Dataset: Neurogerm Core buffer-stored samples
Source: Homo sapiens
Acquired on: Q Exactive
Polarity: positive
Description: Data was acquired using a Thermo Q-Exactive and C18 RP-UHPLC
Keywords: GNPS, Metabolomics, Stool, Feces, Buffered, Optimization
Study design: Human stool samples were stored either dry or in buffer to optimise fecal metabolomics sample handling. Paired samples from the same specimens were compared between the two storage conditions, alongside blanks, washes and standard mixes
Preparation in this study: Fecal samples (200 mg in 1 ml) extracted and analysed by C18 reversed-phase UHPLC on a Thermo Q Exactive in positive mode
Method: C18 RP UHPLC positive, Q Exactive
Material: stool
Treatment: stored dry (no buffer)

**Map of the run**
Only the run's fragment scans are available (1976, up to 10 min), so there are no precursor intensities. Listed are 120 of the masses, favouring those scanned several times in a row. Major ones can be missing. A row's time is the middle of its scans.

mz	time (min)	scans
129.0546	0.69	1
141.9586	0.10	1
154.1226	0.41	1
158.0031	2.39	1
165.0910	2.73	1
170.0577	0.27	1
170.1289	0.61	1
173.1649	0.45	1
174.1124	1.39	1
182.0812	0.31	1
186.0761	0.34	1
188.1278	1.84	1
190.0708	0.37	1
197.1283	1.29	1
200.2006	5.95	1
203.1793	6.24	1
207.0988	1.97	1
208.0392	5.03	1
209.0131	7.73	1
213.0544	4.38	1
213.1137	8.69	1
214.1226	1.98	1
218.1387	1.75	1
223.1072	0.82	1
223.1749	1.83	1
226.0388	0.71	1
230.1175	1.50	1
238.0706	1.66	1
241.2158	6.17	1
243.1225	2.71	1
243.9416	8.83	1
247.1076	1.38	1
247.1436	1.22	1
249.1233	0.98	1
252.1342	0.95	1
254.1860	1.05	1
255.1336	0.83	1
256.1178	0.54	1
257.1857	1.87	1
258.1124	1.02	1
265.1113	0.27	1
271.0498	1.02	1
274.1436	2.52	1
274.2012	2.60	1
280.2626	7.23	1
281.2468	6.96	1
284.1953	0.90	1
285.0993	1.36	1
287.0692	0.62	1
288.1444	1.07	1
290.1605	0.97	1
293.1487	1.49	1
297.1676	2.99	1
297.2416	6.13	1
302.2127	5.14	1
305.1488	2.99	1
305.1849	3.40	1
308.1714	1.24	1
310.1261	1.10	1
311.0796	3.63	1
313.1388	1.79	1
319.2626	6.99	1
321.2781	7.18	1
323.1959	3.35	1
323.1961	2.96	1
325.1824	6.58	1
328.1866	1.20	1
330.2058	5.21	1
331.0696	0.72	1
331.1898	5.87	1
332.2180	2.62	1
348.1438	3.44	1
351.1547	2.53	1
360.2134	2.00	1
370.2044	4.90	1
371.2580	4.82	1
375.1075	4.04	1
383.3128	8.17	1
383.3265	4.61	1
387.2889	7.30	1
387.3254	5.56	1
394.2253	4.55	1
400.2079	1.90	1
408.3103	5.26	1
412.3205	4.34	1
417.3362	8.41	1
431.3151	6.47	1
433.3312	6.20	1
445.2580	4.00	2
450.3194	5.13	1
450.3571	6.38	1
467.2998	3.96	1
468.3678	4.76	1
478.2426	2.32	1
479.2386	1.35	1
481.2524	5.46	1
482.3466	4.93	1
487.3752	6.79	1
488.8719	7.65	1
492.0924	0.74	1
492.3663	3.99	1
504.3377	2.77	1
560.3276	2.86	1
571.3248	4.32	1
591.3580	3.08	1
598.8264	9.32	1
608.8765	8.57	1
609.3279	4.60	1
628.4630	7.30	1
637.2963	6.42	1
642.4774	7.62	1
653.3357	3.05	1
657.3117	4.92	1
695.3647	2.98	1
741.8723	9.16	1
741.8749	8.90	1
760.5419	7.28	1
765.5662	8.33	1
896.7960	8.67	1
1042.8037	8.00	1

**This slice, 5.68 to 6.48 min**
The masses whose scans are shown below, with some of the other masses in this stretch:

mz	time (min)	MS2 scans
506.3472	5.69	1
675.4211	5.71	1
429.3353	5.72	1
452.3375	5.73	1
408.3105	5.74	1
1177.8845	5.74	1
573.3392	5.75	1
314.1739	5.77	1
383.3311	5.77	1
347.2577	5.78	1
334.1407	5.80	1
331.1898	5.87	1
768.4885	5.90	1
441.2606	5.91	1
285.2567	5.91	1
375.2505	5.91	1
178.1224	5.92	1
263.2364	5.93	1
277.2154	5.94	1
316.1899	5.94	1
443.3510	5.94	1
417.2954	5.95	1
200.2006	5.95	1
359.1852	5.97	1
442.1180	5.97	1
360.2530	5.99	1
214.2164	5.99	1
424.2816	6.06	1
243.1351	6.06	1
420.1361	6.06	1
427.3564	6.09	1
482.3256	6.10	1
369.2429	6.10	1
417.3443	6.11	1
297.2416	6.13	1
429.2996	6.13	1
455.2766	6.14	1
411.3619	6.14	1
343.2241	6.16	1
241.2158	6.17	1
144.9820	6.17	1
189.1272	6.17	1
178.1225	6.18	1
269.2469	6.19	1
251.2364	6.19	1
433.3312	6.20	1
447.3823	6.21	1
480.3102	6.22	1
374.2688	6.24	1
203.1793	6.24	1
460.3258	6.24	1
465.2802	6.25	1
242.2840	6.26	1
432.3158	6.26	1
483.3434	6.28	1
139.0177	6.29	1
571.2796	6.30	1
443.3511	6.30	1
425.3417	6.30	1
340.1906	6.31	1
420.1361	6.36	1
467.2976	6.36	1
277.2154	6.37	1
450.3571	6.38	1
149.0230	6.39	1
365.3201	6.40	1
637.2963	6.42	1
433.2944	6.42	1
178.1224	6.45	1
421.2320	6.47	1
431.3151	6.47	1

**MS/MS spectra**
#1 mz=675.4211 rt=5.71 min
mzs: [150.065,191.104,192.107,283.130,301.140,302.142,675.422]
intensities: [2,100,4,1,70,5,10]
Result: Candidate ion formulas, none certain: C33H65NaO10P+ 0.11. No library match.

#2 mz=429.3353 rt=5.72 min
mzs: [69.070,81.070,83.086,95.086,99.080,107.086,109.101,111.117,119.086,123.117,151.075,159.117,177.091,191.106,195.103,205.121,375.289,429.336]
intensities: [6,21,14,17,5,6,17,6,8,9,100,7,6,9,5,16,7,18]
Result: Ion formula C28H45O3+; adduct and structure open.
Annotated peaks:
  69.070 C5H9+
  81.070 C6H9+
  83.086 C6H11+
  95.086 C7H11+
  99.080 C6H11O+
  107.086 C8H11+
  109.101 C8H13+
  111.117 C8H15+
  119.086 C9H11+
  123.117 C9H15+
  151.075 C9H11O2+
  159.117 C12H15+
  177.091 C11H13O2+
  191.106 C12H15O2+
  195.103 C11H15O3+
  205.121 C13H17O2+
  375.289 C24H39O3+ loss of C4H6
  429.336 C28H45O3+ (precursor)
Candidates for C28H44O3 [M+H]+, with the chance of each:
  CC(C)=CCCC(C)=CCCC(C)=CCCC(C)(O)CCc1cc(O)c(C)c(C)c1O (0.06)
  CC(C)=CCCC(C)=CCCC(C)=CCCC(C)(O)CCc1c(C)c(O)cc(C)c1O (0.04)
  not listed (0.90)

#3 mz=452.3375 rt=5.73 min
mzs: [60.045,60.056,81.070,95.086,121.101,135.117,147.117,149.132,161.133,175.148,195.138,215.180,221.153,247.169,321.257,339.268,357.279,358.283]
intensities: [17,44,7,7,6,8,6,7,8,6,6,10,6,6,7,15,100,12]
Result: Ion C26H46NO5+, likely [M+NH4]+ of C26H42O5; structure open. Class: Steroids and steroid derivatives.
Annotated peaks:
  81.070 C6H9+
  95.086 C7H11+
  121.101 C9H13+
  135.117 C10H15+
  147.117 C11H15+
  149.132 C11H17+
  161.133 C12H17+
  175.148 C13H19+
  195.138 C12H19O2+
  215.180 C16H23+
  221.153 C14H21O2+
  247.169 C16H23O2+
  321.257 C24H33+
  339.268 C24H35O+
  357.279 C24H37O2+
Candidates for C26H42O5 [M+NH4]+, with the chance of each:
  CC(=O)OC1CC2CC(O)CCC2(C)C2CCC3(C)C(C(C)CCC(=O)O)CCC3C12 (0.11)
  CC(=O)OC1CCC2(C)C(CCC3C2CC(O)C2(C)C(C(C)CCC(=O)O)CCC32)C1 (0.10)
  CC(=O)OC1CCC2(C)C(C1)CC(O)C1C2CCC2(C)C(C(C)CCC(=O)O)CCC12 (0.09)
  CC(=O)OC1CC2C(CCC3CC(O)CCC32C)C2CCC(C(C)CCC(=O)O)C12C (0.05)
  not listed (0.65)

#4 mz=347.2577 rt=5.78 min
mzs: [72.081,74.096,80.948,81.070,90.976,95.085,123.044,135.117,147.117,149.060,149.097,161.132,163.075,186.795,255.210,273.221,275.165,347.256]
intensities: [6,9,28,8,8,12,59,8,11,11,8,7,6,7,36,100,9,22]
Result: Ion C22H35O3+, likely [M+H]+ of C22H34O3; structure open.
Annotated peaks:
  81.070 C6H9+
  95.085 C7H11+
  123.044 C7H7O2+
  135.117 C10H15+
  147.117 C11H15+
  149.060 C9H9O2+
  149.097 C10H13O+
  161.132 C12H17+
  163.075 C10H11O2+
  255.210 C19H27+ loss of C3H8O3
  273.221 C19H29O+ loss of C3H6O2
  275.165 C17H23O3+ loss of C5H12
  347.256 C22H35O3+ (precursor)
Candidates for C22H34O3 [M+H]+, with the chance of each:
  CCC(=O)OC1CCC2(C)C(CCC3C4CCC(=O)C4(C)CCC32)C1 (0.29)
  Androstanolone propionate, CCC(=O)OC1CCC2C3CCC4CC(=O)CCC4(C)C3CCC12C (0.25)
  CC(=O)COC1CCC2C3CCC4CC(=O)CCC4(C)C3CCC12C (0.10)
  CCC(=O)OC1CCC2C3CCC4C(=O)CCCC4(C)C3CCC12C (0.08)
  CCC(=O)OC1CC(=O)CC2CCC3C4CCCC4(C)CCC3C21C (0.05)
  not listed (0.23)

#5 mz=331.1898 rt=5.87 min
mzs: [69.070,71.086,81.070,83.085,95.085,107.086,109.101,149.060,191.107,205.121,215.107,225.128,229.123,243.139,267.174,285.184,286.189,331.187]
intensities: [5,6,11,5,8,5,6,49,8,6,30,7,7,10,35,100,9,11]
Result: [M+H]+ of C20H26O4; best candidate, uncertain: Carnosol, CC(C)c1cc2c(c(O)c1O)C13CCCC(C)(C)C1CC2OC3=O. Class: Prenol lipids.
Annotated peaks:
  69.070 C5H9+
  71.086 C5H11+
  81.070 C6H9+
  83.085 C6H11+
  95.085 C7H11+
  107.086 C8H11+
  109.101 C8H13+
  149.060 C9H9O2+
  191.107 C12H15O2+
  215.107 C14H15O2+
  225.128 C16H17O+
  229.123 C15H17O2+
  267.174 C19H23O+ loss of CH2O2 + H2O
  285.184 C19H25O2+ loss of CH2O2
  331.187 C20H27O4+ (precursor)
Candidates for C20H26O4 [M+H]+, with the chance of each:
  Carnosol, CC(C)c1cc2c(c(O)c1O)C13CCCC(C)(C)C1CC2OC3=O (0.62)
  CC(C)c1cc(O)c2c(c1O)C1CC3C(C)(C)CCCC23C(=O)O1 (0.07)
  CC(C)c1cc2c(c(O)c1O)C1C3CCC(C)(C)C1CC2OC3=O (0.04)
  not listed (0.27)

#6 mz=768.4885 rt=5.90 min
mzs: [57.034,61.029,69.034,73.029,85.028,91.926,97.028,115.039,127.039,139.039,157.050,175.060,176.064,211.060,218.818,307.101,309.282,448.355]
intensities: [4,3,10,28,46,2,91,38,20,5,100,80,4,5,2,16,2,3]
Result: Best ion formula, uncertain: C41H70NO12+.
Annotated peaks:
  57.034 C3H5O+
  69.034 C4H5O+
  73.029 C3H5O2+
  85.028 C4H5O2+
  97.028 C5H5O2+
  115.039 C5H7O3+
  127.039 C6H7O3+
  139.039 C7H7O3+
  157.050 C7H9O4+
  175.060 C7H11O5+
  211.060 C10H11O5+
  307.101 C12H19O9+
Candidates for C41H66O12 [M+NH4]+, with the chance of each:
  Saponin PE, CC1(C)CCC2(C(=O)O)CCC3(C)C(=CCC4C5(C)CCC(OC6OCC(O)C(O)C6OC6OC(CO)C(O)C(O)C6O)C(C)(C)C5CCC43C)C2C1 (0.16)
  CC1(C)CCC2(C(=O)O)CCC3(C)C(=CCC4C5(C)CCC(OC6OC(COC7OC(CO)C(O)C(O)C7O)C(O)C6O)C(C)(C)C5CCC43C)C2C1 (0.10)
  CC1(C)CCC2(C(=O)O)CCC3(C)C(=CCC4C5(C)CCC(OC6OC(CO)C(O)C(OC7OCC(O)C(O)C7O)C6O)C(C)(C)C5CCC43C)C2C1 (0.08)
  CC1CCC2(C(=O)O)CCC3(C)C(=CCC4C5(C)CCC(OC6OC(CO)C(OC7OCC(O)C(O)C7O)C(O)C6O)C(C)(C)C5CCC43C)C2C1C (0.07)
  CC1(C)CCC2(C(=O)O)CCC3(C)C(=CCC4C5(C)CCC(OC6OC(COC7OC(CO)C(O)C7O)C(O)C(O)C6O)C(C)(C)C5CCC43C)C2C1 (0.07)
  not listed (0.52)

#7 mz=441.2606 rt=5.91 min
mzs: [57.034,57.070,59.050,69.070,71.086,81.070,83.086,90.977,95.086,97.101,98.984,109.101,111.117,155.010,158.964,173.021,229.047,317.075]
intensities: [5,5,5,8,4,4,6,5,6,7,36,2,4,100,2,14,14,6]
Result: Tentatively the lipid LPG O-14:1 (C20H41O8P, [M+H]+).
Annotated peaks:
  57.034 C3H5O+
  57.070 C4H9+
  59.050 C3H7O+
  69.070 C5H9+
  83.086 C6H11+
  95.086 C7H11+
  97.101 C7H13+
  98.984 H4O4P+
  155.010 C3H8O5P+
  173.021 C3H10O6P+
  229.047 C6H14O7P+

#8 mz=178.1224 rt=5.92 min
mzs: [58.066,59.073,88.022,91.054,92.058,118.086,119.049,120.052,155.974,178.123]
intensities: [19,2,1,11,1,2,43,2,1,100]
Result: Ion formula C11H16NO+; adduct and structure open. Possibly formed in the source.
Annotated peaks:
  58.066 C3H8N+
  91.054 C7H7+ loss of C4H9NO
  119.049 C8H7O+ loss of C3H9N
  178.123 C11H16NO+ (precursor)

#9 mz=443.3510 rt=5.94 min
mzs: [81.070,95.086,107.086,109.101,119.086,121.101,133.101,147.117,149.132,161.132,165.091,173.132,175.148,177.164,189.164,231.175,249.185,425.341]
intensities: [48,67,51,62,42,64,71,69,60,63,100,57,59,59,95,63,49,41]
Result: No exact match. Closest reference: Soyaspongenol C, CC1(C)C=CC2(C)CCC3(C)C(=CCC4C5(C)CCC(O)C(C)(CO)C5CCC43C)C2C1 ([M+H]+ 441.3727), shifted by +1.9793 (+O -CH2). 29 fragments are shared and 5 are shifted. That gives C29H46O3 ([M+H]+). Treat the relationship as a lead only.
Annotated peaks:
  81.070 C6H9+
  95.086 C7H11+
  107.086 C8H11+
  109.101 C8H13+
  119.086 C9H11+
  121.101 C9H13+
  133.101 C10H13+
  147.117 C11H15+
  149.132 C11H17+
  161.132 C12H17+
  173.132 C13H17+
  175.148 C13H19+
  177.164 C13H21+
  189.164 C14H21+
  231.175 C16H23O+
  249.185 C16H25O2+
  425.341 C29H45O2+ loss of H2O

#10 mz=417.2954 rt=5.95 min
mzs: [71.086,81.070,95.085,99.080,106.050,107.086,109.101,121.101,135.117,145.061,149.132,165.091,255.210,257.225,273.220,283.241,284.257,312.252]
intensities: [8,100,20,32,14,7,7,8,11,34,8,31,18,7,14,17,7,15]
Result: Ion C21H41N2O6+, likely [M+H]+ of C21H40N2O6; structure open. Class: Carboxylic acids and derivatives. This scan alone may not settle the call.
Annotated peaks:
  71.086 C5H11+
  81.070 C6H9+
  95.085 C7H11+
  99.080 C6H11O+
  106.050 C3H8NO3+
  107.086 C8H11+
  109.101 C8H13+
  121.101 C9H13+
  135.117 C10H15+
  145.061 C5H9N2O3+
  149.132 C11H17+
  165.091 C10H13O2+
  255.210 C19H27+
  257.225 C19H29+
  273.220 C19H29O+
  284.257 C17H34NO2+
  312.252 C18H34NO3+
Candidates for C21H40N2O6 [M+H]+, with the chance of each:
  CCCCCCCCCCCCCC(O)CC(=O)NCC(=O)NC(CO)C(=O)O (in silico) (0.13)
  CC(C)CCCCCCCCCCC(O)CC(=O)NCC(=O)NC(CO)C(=O)O (in silico) (0.05)
  not listed (0.82)

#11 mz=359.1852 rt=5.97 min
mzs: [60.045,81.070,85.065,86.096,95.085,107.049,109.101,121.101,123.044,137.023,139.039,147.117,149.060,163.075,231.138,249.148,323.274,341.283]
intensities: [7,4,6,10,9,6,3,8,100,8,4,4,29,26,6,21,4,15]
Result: [M+H]+ of C21H26O5; best candidate, uncertain: Malabaricone C, O=C(CCCCCCCCc1ccc(O)c(O)c1)c1c(O)cccc1O.
Annotated peaks:
  85.065 C5H9O+
  95.085 C7H11+
  107.049 C7H7O+
  121.101 C9H13+
  123.044 C7H7O2+
  137.023 C7H5O3+
  149.060 C9H9O2+
  163.075 C10H11O2+
  231.138 C15H19O2+
  249.148 C15H21O3+
Candidates for C21H26O5 [M+H]+, with the chance of each:
  Malabaricone C, O=C(CCCCCCCCc1ccc(O)c(O)c1)c1c(O)cccc1O (0.69)
  not listed (0.31)

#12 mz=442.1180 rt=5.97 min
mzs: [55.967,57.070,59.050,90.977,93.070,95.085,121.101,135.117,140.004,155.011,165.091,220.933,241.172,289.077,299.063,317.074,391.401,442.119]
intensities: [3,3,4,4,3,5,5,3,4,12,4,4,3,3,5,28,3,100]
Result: C20H19F2N3O5, seen as [M+Na]+; assigned to Dolutegravir, CC1CCOC2Cn3cc(C(=O)NCc4ccc(F)cc4F)c(=O)c(O)c3C(=O)N12.
Annotated peaks:
  57.070 C4H9+
  59.050 C3H7O+
  93.070 C7H9+
  95.085 C7H11+
  135.117 C10H15+
  140.004 C3HF2N3Na+
  165.091 C10H13O2+
  442.119 C20H19F2N3NaO5+ (precursor)
Candidates for C20H19F2N3O5 [M+Na]+, with the chance of each:
  Dolutegravir, CC1CCOC2Cn3cc(C(=O)NCc4ccc(F)cc4F)c(=O)c(O)c3C(=O)N12 (0.90)
  not listed (0.10)

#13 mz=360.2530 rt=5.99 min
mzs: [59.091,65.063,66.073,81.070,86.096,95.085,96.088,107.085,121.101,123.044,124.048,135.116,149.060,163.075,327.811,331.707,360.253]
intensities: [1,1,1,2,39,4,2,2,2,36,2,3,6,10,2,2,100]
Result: Ion C22H34NO3+, likely [M+H]+ of C22H33NO3; structure open.
Annotated peaks:
  81.070 C6H9+
  86.096 C5H12N+
  95.085 C7H11+
  107.085 C8H11+
  121.101 C9H13+
  123.044 C7H7O2+
  135.116 C10H15+
  149.060 C9H9O2+
  163.075 C10H11O2+
  360.253 C22H34NO3+ (precursor)
Candidates for C22H33NO3 [M+H]+, with the chance of each:
  O=C(CCCCCCCCC=Cc1ccc(O)c(O)c1)N1CCCCC1 (in silico) (0.17)
  not listed (0.83)

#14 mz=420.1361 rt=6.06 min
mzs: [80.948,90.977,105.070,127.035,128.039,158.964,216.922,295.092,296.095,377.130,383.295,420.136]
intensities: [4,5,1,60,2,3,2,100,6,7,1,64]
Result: [M+H]+ of C20H19F2N3O5: Dolutegravir, CC1CCOC2Cn3cc(C(=O)NCc4ccc(F)cc4F)c(=O)c(O)c3C(=O)N12, or an isomer much like it. Class: Pyridines and derivatives.
Annotated peaks:
  377.130 C19H19F2N2O4+ loss of HNCO
  420.136 C20H20F2N3O5+ (precursor)
Candidates for C20H19F2N3O5 [M+H]+, with the chance of each:
  Dolutegravir, CC1CCOC2Cn3cc(C(=O)NCc4ccc(F)cc4F)c(=O)c(O)c3C(=O)N12 (0.47)
  COc1c2n(cc(C(=O)NCc3ccc(F)cc3F)c1=O)CC1OCC(C)N1C2=O (0.04)
  not listed (0.49)

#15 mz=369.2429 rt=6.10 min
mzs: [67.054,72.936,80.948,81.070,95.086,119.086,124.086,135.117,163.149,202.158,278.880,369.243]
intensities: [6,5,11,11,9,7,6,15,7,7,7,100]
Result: Best ion formula, uncertain: C24H33O3+.
Annotated peaks:
  67.054 C5H7+
  81.070 C6H9+
  95.086 C7H11+
  119.086 C9H11+
  135.117 C10H15+
  163.149 C12H19+
  369.243 C24H33O3+ (precursor)

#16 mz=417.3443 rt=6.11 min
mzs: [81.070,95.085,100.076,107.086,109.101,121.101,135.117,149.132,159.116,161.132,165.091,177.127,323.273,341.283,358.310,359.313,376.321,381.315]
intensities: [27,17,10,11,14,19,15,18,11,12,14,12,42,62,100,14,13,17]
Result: Best ion formula, uncertain: C26H45N2O2+.
Annotated peaks:
  81.070 C6H9+
  95.085 C7H11+
  100.076 C5H10NO+
  107.086 C8H11+
  109.101 C8H13+
  121.101 C9H13+
  135.117 C10H15+
  149.132 C11H17+
  159.116 C12H15+
  161.132 C12H17+
  165.091 C10H13O2+
  177.127 C12H17O+
  323.273 C24H35+
  341.283 C24H37O+ loss of C2H8N2O
  358.310 C24H40NO+ loss of C2H5NO
  376.321 C24H42NO2+ loss of C2H3N

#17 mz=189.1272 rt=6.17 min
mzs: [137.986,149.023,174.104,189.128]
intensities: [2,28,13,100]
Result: Best ion formula, uncertain: C13H17O+.

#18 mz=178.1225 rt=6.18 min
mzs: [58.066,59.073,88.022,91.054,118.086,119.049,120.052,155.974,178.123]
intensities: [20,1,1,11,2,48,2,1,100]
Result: Ion formula C11H16NO+; adduct and structure open.
Annotated peaks:
  58.066 C3H8N+
  91.054 C7H7+ loss of C4H9NO
  119.049 C8H7O+ loss of C3H9N
  178.123 C11H16NO+ (precursor)
Candidates for C11H16NO [M]+, with the chance of each:
  (3-formylphenyl)methyl-trimethylazanium, C[N+](C)(C)Cc1cccc(C=O)c1 (0.34)
  (2-formylphenyl)methyl-trimethylazanium, C[N+](C)(C)Cc1ccccc1C=O (0.27)
  trimethyl(phenacyl)azanium, C[N+](C)(C)CC(=O)c1ccccc1 (0.16)
  (4-formylphenyl)methyl-trimethylazanium, C[N+](C)(C)Cc1ccc(C=O)cc1 (0.04)
  not listed (0.19)

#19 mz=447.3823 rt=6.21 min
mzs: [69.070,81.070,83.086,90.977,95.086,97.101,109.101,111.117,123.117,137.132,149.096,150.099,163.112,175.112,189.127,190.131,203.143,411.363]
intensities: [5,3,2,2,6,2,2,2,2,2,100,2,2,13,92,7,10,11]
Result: Ion C29H51O3+, likely [M+H]+ of C29H50O3; structure open. Class: Prenol lipids.
Annotated peaks:
  69.070 C5H9+
  95.086 C7H11+
  149.096 C10H13O+
  175.112 C12H15O+
  189.127 C13H17O+
  203.143 C14H19O+
  411.363 C29H47O+ loss of 2 H2O

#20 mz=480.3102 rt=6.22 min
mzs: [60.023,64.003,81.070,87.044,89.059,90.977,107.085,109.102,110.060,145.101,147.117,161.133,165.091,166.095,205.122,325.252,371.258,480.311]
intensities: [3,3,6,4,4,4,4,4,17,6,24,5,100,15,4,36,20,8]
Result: Candidate ion formulas, none certain: C30H42NO4+ 0.86. Assuming C30H42NO4+: assigned product ions: 371.258 C24H35O3+, 325.252 C23H33O+, 165.091 C10H13O2+, 161.133 C12H17+, 147.117 C11H15+, 145.101 C11H13+, 110.060 C6H8NO+, 81.070 C6H9+. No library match.

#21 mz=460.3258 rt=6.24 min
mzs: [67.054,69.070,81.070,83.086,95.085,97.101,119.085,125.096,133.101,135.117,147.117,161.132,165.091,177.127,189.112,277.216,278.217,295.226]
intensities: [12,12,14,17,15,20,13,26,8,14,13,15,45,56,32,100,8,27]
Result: By mass alone: 161.132 C12H17+, 147.117 C11H15+, 135.117 C10H15+, 133.101 C10H13+, 125.096 C8H13O+, 119.085 C9H11+, 97.101 C7H13+, 95.085 C7H11+, 83.086 C6H11+, 81.070 C6H9+, 69.070 C5H9+, 67.054 C5H7+. No confident formula. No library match.

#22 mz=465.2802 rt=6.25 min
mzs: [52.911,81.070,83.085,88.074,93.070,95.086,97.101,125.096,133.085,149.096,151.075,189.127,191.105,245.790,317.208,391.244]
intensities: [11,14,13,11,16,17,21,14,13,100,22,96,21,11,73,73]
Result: By mass alone: 149.096 C10H13O+, 97.101 C7H13+, 95.086 C7H11+, 93.070 C7H9+, 83.085 C6H11+, 81.070 C6H9+. No confident formula. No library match.

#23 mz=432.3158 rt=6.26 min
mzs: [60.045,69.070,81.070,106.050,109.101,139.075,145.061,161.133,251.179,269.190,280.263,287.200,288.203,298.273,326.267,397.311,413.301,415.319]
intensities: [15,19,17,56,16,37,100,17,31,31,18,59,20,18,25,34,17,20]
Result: By mass alone: 161.133 C12H17+, 145.061 C5H9N2O3+, 109.101 C8H13+, 106.050 C3H8NO3+, 81.070 C6H9+, 69.070 C5H9+, 60.045 C2H6NO+. No confident formula. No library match.

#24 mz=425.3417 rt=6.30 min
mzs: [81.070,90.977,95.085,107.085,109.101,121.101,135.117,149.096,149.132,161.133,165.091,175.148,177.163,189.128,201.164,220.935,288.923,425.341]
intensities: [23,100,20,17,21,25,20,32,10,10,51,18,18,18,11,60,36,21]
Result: Best ion formula, uncertain: C29H45O2+.
Annotated peaks:
  81.070 C6H9+
  95.085 C7H11+
  107.085 C8H11+
  109.101 C8H13+
  121.101 C9H13+
  135.117 C10H15+
  149.096 C10H13O+
  149.132 C11H17+
  161.133 C12H17+
  165.091 C10H13O2+
  175.148 C13H19+
  177.163 C13H21+
  189.128 C13H17O+
  201.164 C15H21+
  425.341 C29H45O2+ (precursor)

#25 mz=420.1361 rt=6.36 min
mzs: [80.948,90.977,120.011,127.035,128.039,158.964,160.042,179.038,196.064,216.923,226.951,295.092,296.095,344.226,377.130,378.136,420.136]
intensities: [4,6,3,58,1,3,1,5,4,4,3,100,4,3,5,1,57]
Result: [M+H]+ of C20H19F2N3O5: Dolutegravir, CC1CCOC2Cn3cc(C(=O)NCc4ccc(F)cc4F)c(=O)c(O)c3C(=O)N12, or an isomer much like it.
Annotated peaks:
  377.130 C19H19F2N2O4+ loss of HNCO
  420.136 C20H20F2N3O5+ (precursor)
Candidates for C20H19F2N3O5 [M+H]+, with the chance of each:
  Dolutegravir, CC1CCOC2Cn3cc(C(=O)NCc4ccc(F)cc4F)c(=O)c(O)c3C(=O)N12 (0.47)
  COc1c2n(cc(C(=O)NCc3ccc(F)cc3F)c1=O)CC1OCC(C)N1C2=O (0.04)
  not listed (0.49)

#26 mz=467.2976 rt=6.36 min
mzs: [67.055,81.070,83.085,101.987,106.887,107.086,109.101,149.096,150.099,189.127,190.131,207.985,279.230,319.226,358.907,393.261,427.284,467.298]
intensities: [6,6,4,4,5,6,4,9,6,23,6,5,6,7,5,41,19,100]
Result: By mass alone: 109.101 C8H13+, 107.086 C8H11+, 83.085 C6H11+, 81.070 C6H9+, 67.055 C5H7+. No confident formula. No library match.

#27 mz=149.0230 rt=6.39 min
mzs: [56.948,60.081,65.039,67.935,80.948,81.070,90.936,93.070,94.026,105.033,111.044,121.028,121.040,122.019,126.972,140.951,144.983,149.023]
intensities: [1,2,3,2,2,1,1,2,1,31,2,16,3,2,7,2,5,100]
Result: Ion formula C8H5O3+; adduct and structure open.
Annotated peaks:
  65.039 C5H5+ loss of C3O3
  105.033 C7H5O+ loss of CO2
  121.028 C7H5O2+ loss of CO
  149.023 C8H5O3+ (precursor)

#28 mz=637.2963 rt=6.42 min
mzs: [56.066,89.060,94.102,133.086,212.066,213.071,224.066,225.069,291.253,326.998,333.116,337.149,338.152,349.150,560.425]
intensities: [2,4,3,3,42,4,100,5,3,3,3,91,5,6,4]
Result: Candidate ion formulas, none certain: C34H46NaO10+ 0.15. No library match.

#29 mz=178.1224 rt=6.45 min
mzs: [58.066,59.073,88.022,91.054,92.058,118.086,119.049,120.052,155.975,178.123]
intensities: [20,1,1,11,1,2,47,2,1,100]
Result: Ion formula C11H16NO+; adduct and structure open.
Annotated peaks:
  58.066 C3H8N+
  91.054 C7H7+ loss of C4H9NO
  119.049 C8H7O+ loss of C3H9N
  178.123 C11H16NO+ (precursor)
Candidates for C11H16NO [M]+, with the chance of each:
  (3-formylphenyl)methyl-trimethylazanium, C[N+](C)(C)Cc1cccc(C=O)c1 (0.34)
  (2-formylphenyl)methyl-trimethylazanium, C[N+](C)(C)Cc1ccccc1C=O (0.27)
  trimethyl(phenacyl)azanium, C[N+](C)(C)CC(=O)c1ccccc1 (0.16)
  (4-formylphenyl)methyl-trimethylazanium, C[N+](C)(C)Cc1ccc(C=O)cc1 (0.04)
  not listed (0.19)

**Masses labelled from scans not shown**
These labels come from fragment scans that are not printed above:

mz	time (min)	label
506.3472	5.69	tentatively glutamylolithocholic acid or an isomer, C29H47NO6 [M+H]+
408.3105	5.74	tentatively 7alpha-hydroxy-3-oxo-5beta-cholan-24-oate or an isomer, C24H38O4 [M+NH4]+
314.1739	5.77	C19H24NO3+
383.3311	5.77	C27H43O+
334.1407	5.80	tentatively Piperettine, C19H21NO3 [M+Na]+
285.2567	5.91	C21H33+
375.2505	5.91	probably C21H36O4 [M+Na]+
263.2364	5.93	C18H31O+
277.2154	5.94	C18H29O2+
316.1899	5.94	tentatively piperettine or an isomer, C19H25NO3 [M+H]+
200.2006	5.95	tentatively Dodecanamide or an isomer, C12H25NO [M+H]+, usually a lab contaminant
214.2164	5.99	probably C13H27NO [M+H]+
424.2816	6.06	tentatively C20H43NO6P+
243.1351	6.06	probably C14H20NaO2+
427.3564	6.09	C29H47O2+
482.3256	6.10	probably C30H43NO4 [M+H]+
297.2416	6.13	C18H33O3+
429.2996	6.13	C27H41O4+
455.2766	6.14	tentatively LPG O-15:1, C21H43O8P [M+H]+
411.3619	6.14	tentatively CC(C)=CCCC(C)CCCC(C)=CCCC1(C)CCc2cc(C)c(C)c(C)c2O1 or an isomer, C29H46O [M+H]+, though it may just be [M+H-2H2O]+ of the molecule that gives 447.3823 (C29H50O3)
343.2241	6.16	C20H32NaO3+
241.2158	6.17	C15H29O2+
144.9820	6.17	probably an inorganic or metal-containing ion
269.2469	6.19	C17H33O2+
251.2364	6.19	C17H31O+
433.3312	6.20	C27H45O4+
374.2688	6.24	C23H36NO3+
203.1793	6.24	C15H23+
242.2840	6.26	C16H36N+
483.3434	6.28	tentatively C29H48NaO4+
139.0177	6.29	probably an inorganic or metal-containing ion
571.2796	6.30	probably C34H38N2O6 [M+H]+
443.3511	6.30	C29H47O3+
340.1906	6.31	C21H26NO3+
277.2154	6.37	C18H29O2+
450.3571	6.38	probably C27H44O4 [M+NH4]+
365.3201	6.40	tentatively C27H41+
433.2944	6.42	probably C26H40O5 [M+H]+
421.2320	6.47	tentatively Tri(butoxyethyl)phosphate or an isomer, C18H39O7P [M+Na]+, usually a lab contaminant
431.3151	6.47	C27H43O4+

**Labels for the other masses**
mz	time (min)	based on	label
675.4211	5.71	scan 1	unlabelled
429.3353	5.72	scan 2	C28H45O3+
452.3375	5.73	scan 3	probably C26H42O5 [M+NH4]+
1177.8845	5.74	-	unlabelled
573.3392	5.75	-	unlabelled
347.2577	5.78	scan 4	probably C22H34O3 [M+H]+
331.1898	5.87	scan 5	tentatively Carnosol, C20H26O4 [M+H]+
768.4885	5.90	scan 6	tentatively C41H70NO12+
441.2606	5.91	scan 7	tentatively LPG O-14:1, C20H41O8P [M+H]+
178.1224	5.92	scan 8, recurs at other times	C11H16NO+ (perhaps background, or a peak's tail)
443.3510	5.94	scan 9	probably C29H46O3 [M+H]+
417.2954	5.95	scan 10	probably C21H40N2O6 [M+H]+
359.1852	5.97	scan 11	tentatively Malabaricone C, C21H26O5 [M+H]+
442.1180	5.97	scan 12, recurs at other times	Dolutegravir, C20H19F2N3O5 [M+Na]+ (perhaps background, or a peak's tail)
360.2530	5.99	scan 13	probably C22H33NO3 [M+H]+
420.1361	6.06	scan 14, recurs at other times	Dolutegravir or an isomer, C20H19F2N3O5 [M+H]+ (perhaps background, or a peak's tail)
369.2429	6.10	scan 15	tentatively C24H33O3+
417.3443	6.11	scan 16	tentatively C26H45N2O2+
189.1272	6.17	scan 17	tentatively C13H17O+
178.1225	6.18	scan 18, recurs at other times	C11H16NO+ (perhaps background, or a peak's tail)
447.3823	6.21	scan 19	probably C29H50O3 [M+H]+
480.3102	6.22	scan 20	unlabelled
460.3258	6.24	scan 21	unlabelled
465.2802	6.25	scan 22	unlabelled
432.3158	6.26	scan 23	unlabelled
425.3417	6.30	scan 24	tentatively C29H45O2+
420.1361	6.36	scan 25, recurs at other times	Dolutegravir or an isomer, C20H19F2N3O5 [M+H]+ (perhaps background, or a peak's tail)
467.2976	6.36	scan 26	unlabelled
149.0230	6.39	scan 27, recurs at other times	C8H5O3+ (perhaps background, or a peak's tail)
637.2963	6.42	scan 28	unlabelled
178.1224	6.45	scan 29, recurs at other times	C11H16NO+ (perhaps background, or a peak's tail)